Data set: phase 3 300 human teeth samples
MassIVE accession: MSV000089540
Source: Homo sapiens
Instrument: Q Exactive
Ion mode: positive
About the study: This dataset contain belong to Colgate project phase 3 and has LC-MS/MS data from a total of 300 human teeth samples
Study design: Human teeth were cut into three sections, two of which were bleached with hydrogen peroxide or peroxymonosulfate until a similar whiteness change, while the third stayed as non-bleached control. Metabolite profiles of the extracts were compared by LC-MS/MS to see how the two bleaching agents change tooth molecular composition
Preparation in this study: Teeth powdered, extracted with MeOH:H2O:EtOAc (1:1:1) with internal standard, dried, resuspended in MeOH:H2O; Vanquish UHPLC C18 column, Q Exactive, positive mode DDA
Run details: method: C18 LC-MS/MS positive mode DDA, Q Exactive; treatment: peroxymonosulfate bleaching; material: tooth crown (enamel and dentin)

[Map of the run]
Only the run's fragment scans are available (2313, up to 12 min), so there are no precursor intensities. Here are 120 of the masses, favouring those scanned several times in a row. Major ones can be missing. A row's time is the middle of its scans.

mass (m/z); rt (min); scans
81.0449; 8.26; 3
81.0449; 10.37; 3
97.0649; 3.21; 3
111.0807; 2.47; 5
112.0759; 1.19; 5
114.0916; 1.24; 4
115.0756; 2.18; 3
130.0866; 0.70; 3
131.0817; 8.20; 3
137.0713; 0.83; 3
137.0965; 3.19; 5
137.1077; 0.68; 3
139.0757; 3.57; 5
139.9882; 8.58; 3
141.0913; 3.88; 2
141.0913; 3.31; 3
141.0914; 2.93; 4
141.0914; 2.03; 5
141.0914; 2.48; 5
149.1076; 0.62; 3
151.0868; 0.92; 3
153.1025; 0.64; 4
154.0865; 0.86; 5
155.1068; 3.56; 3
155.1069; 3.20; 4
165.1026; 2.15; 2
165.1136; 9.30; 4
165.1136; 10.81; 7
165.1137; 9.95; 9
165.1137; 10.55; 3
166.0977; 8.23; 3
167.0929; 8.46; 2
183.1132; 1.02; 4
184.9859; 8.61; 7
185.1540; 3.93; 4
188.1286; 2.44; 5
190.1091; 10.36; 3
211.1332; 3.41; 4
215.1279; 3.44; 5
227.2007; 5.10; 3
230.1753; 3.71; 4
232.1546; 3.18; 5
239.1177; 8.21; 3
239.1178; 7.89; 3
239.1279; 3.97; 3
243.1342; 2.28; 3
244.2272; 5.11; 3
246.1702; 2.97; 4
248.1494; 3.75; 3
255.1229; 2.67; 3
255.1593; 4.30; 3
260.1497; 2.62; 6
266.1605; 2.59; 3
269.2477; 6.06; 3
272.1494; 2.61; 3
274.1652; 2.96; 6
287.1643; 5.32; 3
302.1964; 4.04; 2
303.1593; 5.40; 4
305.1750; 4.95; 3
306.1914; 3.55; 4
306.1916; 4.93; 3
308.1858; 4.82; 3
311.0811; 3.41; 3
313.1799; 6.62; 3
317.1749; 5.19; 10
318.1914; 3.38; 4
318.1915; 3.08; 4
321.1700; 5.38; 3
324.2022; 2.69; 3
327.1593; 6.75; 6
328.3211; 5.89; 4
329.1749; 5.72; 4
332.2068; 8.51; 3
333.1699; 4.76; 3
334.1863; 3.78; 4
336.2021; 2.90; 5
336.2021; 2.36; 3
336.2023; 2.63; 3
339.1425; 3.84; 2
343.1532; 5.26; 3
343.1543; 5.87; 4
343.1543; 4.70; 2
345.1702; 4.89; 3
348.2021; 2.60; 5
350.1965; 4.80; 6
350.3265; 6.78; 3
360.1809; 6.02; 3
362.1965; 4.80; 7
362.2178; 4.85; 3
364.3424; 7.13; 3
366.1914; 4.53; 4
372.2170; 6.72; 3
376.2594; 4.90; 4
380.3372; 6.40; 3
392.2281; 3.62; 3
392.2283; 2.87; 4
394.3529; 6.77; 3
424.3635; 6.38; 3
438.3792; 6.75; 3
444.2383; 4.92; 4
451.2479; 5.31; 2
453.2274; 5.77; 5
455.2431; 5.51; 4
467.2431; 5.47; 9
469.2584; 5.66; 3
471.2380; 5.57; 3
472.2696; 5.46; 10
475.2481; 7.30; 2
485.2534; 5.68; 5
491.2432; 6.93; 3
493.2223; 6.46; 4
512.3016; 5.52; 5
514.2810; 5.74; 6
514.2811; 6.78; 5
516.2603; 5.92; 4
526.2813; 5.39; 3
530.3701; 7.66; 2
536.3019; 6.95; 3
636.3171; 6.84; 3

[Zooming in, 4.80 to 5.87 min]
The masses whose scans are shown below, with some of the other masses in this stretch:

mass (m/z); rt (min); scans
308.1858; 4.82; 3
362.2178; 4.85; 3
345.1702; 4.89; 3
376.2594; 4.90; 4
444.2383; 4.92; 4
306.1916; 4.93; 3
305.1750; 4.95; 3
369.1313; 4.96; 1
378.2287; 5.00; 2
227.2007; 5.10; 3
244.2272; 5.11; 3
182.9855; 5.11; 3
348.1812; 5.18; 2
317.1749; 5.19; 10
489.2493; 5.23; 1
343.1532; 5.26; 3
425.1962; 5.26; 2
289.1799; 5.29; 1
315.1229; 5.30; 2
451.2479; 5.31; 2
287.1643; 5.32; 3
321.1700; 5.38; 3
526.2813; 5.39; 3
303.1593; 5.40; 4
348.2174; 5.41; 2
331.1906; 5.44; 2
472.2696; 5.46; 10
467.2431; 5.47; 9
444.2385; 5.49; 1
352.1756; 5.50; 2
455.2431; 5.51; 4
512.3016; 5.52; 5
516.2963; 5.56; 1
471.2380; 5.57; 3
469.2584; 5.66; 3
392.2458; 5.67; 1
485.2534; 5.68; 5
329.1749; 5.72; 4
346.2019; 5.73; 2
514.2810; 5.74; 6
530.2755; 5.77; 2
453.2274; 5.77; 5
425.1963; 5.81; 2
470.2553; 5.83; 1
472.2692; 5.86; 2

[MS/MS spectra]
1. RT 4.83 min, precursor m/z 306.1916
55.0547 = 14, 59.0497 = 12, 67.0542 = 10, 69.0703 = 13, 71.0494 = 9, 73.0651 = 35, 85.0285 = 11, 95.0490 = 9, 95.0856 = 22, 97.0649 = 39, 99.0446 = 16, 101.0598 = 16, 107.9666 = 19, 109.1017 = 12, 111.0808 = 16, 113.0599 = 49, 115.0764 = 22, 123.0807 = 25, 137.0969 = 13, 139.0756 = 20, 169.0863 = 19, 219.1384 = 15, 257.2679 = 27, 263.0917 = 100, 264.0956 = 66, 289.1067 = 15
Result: Likely formula C14H24O6 ([M+NH4]+, ion C14H28NO6+). A better scan would help confirm this. Confidence 0.74.
Peaks:
55.0547 = C4H7+
59.0497 = C3H7O+
67.0542 = C5H7+
69.0703 = C5H9+
71.0494 = C4H7O+
73.0651 = C4H9O+
85.0285 = C4H5O2+
95.0490 = C6H7O+
95.0856 = C7H11+
97.0649 = C6H9O+
99.0446 = C5H7O2+
101.0598 = C5H9O2+
109.1017 = C8H13+
111.0808 = C7H11O+
113.0599 = C6H9O2+
115.0764 = C6H11O2+
137.0969 = C9H13O+
139.0756 = C8H11O2+

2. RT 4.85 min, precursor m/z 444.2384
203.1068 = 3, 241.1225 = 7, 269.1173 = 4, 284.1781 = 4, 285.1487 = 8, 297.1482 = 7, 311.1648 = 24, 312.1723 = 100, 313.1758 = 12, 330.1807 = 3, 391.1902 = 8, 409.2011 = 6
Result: Likely formula C25H30O6 ([M+NH4]+, ion C25H34NO6+). Confidence 0.81.
Peaks:
241.1225 = C16H17O2+
269.1173 = C17H17O3+
285.1487 = C18H21O3+
297.1482 = C19H21O3+
311.1648 = C20H23O3+
312.1723 = C20H24O3+•
391.1902 = C25H27O4+
409.2011 = C25H29O5+

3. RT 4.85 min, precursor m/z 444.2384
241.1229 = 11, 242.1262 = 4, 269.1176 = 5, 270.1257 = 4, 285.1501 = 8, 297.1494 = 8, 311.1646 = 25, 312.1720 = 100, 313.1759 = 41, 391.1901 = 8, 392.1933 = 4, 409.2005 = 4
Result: Likely formula C25H30O6 ([M+NH4]+, ion C25H34NO6+). Confidence 0.80.
Peaks:
241.1229 = C16H17O2+
269.1176 = C17H17O3+
297.1494 = C19H21O3+
311.1646 = C20H23O3+
312.1720 = C20H24O3+•
391.1901 = C25H27O4+

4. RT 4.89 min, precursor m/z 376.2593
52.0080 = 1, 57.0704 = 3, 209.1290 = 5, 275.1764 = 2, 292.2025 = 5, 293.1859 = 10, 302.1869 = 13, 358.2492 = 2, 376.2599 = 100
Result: Likely CC(C)(C)C(=O)Nc1cc(NC(=O)C(C)(C)C)cc(NC(=O)C(C)(C)C)c1 (C21H33N3O3, [M+H]+). Confidence 0.76. Class: Benzene and substituted derivatives.
Chance of each structure for C21H33N3O3 [M+H]+:
CC(C)(C)C(=O)Nc1cc(NC(=O)C(C)(C)C)cc(NC(=O)C(C)(C)C)c1, p=0.76
other, p=0.24
Peaks:
57.0704 = C4H9+
209.1290 = C11H17N2O2+
275.1764 = C16H23N2O2+
292.2025 = C16H26N3O2+
293.1859 = C16H25N2O3+
302.1869 = C17H24N3O2+
358.2492 = C21H32N3O2+
376.2599 = precursor

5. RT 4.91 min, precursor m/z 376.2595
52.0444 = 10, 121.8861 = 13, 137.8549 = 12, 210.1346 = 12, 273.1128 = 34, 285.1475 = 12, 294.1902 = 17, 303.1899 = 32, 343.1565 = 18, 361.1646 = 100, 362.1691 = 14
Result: Composition C21H34N3O3+; not identified further. A better scan would help confirm this. Some main peaks are unassigned, so the spectrum may be mixed.

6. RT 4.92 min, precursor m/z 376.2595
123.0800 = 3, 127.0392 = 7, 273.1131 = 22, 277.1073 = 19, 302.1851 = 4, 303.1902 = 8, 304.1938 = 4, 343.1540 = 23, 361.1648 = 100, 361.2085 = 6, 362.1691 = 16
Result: Composition C21H34N3O3+; not identified further. A better scan would help confirm this. Some main peaks are unassigned, so the spectrum may be mixed.

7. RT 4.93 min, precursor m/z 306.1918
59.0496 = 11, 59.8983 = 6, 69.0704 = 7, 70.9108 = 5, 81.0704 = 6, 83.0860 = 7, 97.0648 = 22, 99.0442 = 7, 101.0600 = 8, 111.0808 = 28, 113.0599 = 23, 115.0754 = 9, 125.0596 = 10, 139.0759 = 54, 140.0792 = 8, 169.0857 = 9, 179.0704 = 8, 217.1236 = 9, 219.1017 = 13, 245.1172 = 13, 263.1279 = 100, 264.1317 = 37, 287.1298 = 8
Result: Tentative composition C14H28NO6+. A better scan would help confirm this. Some main peaks are unassigned, so the spectrum may be mixed.

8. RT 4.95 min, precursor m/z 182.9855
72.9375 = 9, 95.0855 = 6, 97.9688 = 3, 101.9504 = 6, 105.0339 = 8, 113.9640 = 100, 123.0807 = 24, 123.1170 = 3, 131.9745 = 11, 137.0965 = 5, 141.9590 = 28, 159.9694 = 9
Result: Likely inorganic or metal-containing ion. Confidence 0.80.

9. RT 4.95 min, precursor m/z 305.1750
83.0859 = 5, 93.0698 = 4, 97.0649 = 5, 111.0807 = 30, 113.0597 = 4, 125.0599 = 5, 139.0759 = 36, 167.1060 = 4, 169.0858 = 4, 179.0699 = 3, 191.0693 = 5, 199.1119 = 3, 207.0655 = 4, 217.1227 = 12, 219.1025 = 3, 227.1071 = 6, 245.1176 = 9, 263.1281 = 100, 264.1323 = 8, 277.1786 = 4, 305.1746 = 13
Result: Tentative composition C18H25O4+. Confidence 0.88.
Peaks:
83.0859 = C6H11+
97.0649 = C6H9O+
111.0807 = C7H11O+
113.0597 = C6H9O2+
125.0599 = C7H9O2+
139.0759 = C8H11O2+
217.1227 = C14H17O2+
227.1071 = C15H15O2+
245.1176 = C15H17O3+
263.1281 = C15H19O4+
305.1746 = precursor

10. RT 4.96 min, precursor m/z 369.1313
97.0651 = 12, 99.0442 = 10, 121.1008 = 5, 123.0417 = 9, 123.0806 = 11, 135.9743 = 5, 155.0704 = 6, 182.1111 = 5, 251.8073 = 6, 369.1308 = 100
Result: Tentative composition C19H22NaO6+. Confidence 0.68.
Peaks:
97.0651 = C6H9O+
99.0442 = C5H7O2+
121.1008 = C9H13+
123.0417 = C5H8NaO2+
155.0704 = C8H11O3+
369.1308 = precursor

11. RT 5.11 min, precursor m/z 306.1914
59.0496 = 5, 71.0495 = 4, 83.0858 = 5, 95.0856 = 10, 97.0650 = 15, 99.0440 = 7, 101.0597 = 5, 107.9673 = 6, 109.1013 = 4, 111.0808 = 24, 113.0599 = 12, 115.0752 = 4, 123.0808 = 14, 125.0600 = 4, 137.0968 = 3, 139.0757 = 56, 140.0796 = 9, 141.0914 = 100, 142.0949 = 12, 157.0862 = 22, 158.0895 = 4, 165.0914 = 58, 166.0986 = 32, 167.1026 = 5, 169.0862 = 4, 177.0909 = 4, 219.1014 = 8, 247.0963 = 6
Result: Likely formula C14H24O6 ([M+NH4]+, ion C14H28NO6+). Confidence 0.87.
Peaks:
59.0496 = C3H7O+
83.0858 = C6H11+
95.0856 = C7H11+
97.0650 = C6H9O+
99.0440 = C5H7O2+
101.0597 = C5H9O2+
111.0808 = C7H11O+
113.0599 = C6H9O2+
115.0752 = C6H11O2+
139.0757 = C8H11O2+
141.0914 = C8H13O2+
157.0862 = C8H13O3+
165.0914 = C10H13O2+
166.0986 = C10H14O2+•
177.0909 = C11H13O2+

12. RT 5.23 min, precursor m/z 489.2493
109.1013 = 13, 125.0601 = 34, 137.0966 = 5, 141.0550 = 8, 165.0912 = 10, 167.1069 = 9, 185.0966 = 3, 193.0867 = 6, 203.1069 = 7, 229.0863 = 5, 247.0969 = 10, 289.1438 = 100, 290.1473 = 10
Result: Candidate ion formulas, none certain: C27H37O8+, score 0.85. Assuming C27H37O8+: fragment formulas: 289.1438 C17H21O4+, 247.0969 C14H15O4+, 229.0863 C14H13O3+, 203.1069 C13H15O2+, 193.0867 C11H13O3+, 167.1069 C10H15O2+, 165.0912 C10H13O2+, 141.0550 C7H9O3+, 137.0966 C9H13O+, 125.0601 C7H9O2+, 109.1013 C8H13+. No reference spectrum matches.

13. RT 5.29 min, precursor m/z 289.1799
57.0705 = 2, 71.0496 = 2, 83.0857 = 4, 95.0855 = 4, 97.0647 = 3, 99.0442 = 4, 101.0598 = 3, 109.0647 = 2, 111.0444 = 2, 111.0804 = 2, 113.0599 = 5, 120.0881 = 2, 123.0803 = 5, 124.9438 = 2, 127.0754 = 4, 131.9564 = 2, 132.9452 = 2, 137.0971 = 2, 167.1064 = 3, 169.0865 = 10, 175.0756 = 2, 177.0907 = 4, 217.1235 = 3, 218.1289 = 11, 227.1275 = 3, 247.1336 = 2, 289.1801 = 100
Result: Composition C18H25O3+; not identified further. Confidence 0.95.
Peaks:
57.0705 = C4H9+
71.0496 = C4H7O+
83.0857 = C6H11+
95.0855 = C7H11+
97.0647 = C6H9O+
99.0442 = C5H7O2+
101.0598 = C5H9O2+
109.0647 = C7H9O+
111.0444 = C6H7O2+
111.0804 = C7H11O+
113.0599 = C6H9O2+
127.0754 = C7H11O2+
137.0971 = C9H13O+
167.1064 = C10H15O2+
169.0865 = C9H13O3+
175.0756 = C11H11O2+
177.0907 = C11H13O2+
217.1235 = C14H17O2+
247.1336 = C15H19O3+
289.1801 = precursor

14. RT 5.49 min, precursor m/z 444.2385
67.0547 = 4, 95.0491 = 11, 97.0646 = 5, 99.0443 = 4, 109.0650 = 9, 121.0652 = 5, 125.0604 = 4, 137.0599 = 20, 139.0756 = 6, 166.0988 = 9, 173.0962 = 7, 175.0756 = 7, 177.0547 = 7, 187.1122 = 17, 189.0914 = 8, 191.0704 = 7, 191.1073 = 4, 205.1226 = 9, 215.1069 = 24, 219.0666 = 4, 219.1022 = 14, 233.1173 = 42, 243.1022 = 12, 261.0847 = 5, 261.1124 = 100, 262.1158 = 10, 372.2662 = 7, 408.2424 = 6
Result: Likely formula C25H30O6 ([M+NH4]+, ion C25H34NO6+). Confidence 0.84.
Peaks:
67.0547 = C5H7+
95.0491 = C6H7O+
97.0646 = C6H9O+
99.0443 = C5H7O2+
109.0650 = C7H9O+
121.0652 = C8H9O+
137.0599 = C8H9O2+
139.0756 = C8H11O2+
173.0962 = C12H13O+
175.0756 = C11H11O2+
177.0547 = C10H9O3+
187.1122 = C13H15O+
189.0914 = C12H13O2+
191.0704 = C11H11O3+
191.1073 = C12H15O2+
205.1226 = C13H17O2+
215.1069 = C14H15O2+
219.0666 = C12H11O4+
219.1022 = C13H15O3+
233.1173 = C14H17O3+
243.1022 = C15H15O3+
261.1124 = C15H17O4+

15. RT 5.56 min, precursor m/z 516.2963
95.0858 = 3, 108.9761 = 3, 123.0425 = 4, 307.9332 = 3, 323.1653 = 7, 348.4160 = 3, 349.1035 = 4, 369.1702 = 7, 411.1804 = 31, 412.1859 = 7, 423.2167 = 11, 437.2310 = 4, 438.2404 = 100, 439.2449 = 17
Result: Likely formula C29H38O7 ([M+NH4]+, ion C29H42NO7+). Confidence 0.70.
Peaks:
323.1653 = C21H23O3+
369.1702 = C22H25O5+
423.2167 = C26H31O5+
438.2404 = C27H34O5+•

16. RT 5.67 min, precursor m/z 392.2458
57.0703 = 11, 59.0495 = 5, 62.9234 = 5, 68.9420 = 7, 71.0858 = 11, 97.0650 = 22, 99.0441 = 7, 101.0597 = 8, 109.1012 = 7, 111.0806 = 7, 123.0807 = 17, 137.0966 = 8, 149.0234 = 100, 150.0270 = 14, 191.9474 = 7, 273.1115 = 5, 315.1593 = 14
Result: Small ions: 137.0966 C9H13O+, 111.0806 C7H11O+, 109.1012 C8H13+, 101.0597 C5H9O2+, 99.0441 C5H7O2+, 97.0650 C6H9O+, 71.0858 C5H11+, 59.0495 C3H7O+, 57.0703 C4H9+. Candidate ion formulas, none certain: C19H38NO5S+, score 0.31. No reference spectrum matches.

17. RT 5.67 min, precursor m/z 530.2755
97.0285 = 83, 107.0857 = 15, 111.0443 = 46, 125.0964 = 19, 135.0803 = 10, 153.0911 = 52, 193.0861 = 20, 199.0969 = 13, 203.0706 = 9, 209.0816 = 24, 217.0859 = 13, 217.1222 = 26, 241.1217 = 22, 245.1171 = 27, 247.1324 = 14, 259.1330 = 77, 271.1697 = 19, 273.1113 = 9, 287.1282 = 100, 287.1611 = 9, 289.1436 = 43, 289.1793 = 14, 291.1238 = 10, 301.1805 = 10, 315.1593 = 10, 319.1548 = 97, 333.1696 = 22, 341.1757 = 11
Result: Tentative composition C29H40NO8+. Confidence 0.56.
Peaks:
97.0285 = C5H5O2+
107.0857 = C8H11+
111.0443 = C6H7O2+
125.0964 = C8H13O+
135.0803 = C9H11O+
153.0911 = C9H13O2+
193.0861 = C11H13O3+
199.0969 = C10H15O4+
203.0706 = C12H11O3+
209.0816 = C11H13O4+
217.0859 = C13H13O3+
217.1222 = C14H17O2+
245.1171 = C15H17O3+
247.1324 = C15H19O3+
259.1330 = C16H19O3+
271.1697 = C18H23O2+
287.1282 = C17H19O4+
289.1436 = C17H21O4+
291.1238 = C16H19O5+
301.1805 = C19H25O3+
315.1593 = C19H23O4+
319.1548 = C18H23O5+
333.1696 = C19H25O5+
341.1757 = C21H25O4+

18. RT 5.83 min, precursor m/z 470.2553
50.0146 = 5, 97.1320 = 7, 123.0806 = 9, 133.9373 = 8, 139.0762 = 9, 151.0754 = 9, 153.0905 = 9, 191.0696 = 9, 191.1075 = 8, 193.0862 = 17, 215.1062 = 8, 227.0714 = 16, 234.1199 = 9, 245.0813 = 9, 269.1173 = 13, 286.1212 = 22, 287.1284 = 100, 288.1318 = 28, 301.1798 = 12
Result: Tentative composition C27H36NO6+. A better scan would help confirm this. Confidence 0.68.
Peaks:
139.0762 = C8H11O2+
151.0754 = C9H11O2+
153.0905 = C9H13O2+
191.1075 = C12H15O2+
193.0862 = C11H13O3+
215.1062 = C14H15O2+
227.0714 = C14H11O3+
245.0813 = C14H13O4+
269.1173 = C17H17O3+
286.1212 = C17H18O4+•
287.1284 = C17H19O4+
301.1798 = C19H25O3+

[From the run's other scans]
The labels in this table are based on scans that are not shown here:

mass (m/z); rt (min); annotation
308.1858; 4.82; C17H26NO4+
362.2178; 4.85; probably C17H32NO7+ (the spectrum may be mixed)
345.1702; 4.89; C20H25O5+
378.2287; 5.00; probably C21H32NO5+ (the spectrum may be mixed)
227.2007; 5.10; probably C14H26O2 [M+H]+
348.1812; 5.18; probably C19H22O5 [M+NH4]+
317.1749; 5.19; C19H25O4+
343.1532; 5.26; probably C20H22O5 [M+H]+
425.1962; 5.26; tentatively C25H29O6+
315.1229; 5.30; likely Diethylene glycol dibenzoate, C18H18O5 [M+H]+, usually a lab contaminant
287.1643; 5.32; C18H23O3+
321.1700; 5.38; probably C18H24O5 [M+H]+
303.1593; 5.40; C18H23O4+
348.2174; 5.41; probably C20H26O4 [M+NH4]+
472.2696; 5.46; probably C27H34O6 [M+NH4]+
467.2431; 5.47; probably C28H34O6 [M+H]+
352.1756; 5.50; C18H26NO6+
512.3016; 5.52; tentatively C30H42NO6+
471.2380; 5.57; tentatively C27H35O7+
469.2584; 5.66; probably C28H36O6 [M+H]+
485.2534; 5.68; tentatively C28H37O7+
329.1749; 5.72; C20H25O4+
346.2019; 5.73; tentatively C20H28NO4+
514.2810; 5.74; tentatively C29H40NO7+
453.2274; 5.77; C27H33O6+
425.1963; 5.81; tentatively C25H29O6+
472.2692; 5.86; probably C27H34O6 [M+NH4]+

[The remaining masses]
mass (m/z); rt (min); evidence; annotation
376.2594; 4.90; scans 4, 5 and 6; likely CC(C)(C)C(=O)Nc1cc(NC(=O)C(C)(C)C)cc(NC(=O)C(C)(C)C)c1, C21H33N3O3 [M+H]+, usually a lab contaminant
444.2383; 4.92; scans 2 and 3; probably C25H30O6 [M+NH4]+
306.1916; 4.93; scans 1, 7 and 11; probably C14H24O6 [M+NH4]+
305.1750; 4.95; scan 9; tentatively C18H25O4+
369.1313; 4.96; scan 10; tentatively C19H22NaO6+
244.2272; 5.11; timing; probably [M+NH4]+ of the molecule that gives 227.2007 (C14H26O2)
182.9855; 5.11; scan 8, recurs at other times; probably an inorganic or metal-containing ion (perhaps background, or a peak's tail)
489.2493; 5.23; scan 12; unlabelled
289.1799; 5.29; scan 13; C18H25O3+
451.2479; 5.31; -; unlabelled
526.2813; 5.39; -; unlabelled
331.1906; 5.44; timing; probably [M+H]+ of the molecule that gives 348.2174 (C20H26O4)
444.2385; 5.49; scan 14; probably C25H30O6 [M+NH4]+
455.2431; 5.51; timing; probably [M+H]+ of the molecule that gives 472.2696 (C27H34O6)
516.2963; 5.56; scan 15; probably C29H38O7 [M+NH4]+
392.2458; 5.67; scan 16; unlabelled
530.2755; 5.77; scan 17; tentatively C29H40NO8+
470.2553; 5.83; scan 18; tentatively C27H36NO6+

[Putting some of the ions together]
- At 5.10 min, 2 masses probably come from one molecule, C14H26O2: 227.2007 [M+H]+ and 244.2272 [M+NH4]+.
- At 5.41 min, 2 masses probably come from one molecule, C20H26O4: 348.2174 [M+NH4]+ and 331.1906 [M+H]+.
- At 5.46 min, 2 masses probably come from one molecule, C27H34O6: 472.2696 [M+NH4]+ and 455.2431 [M+H]+.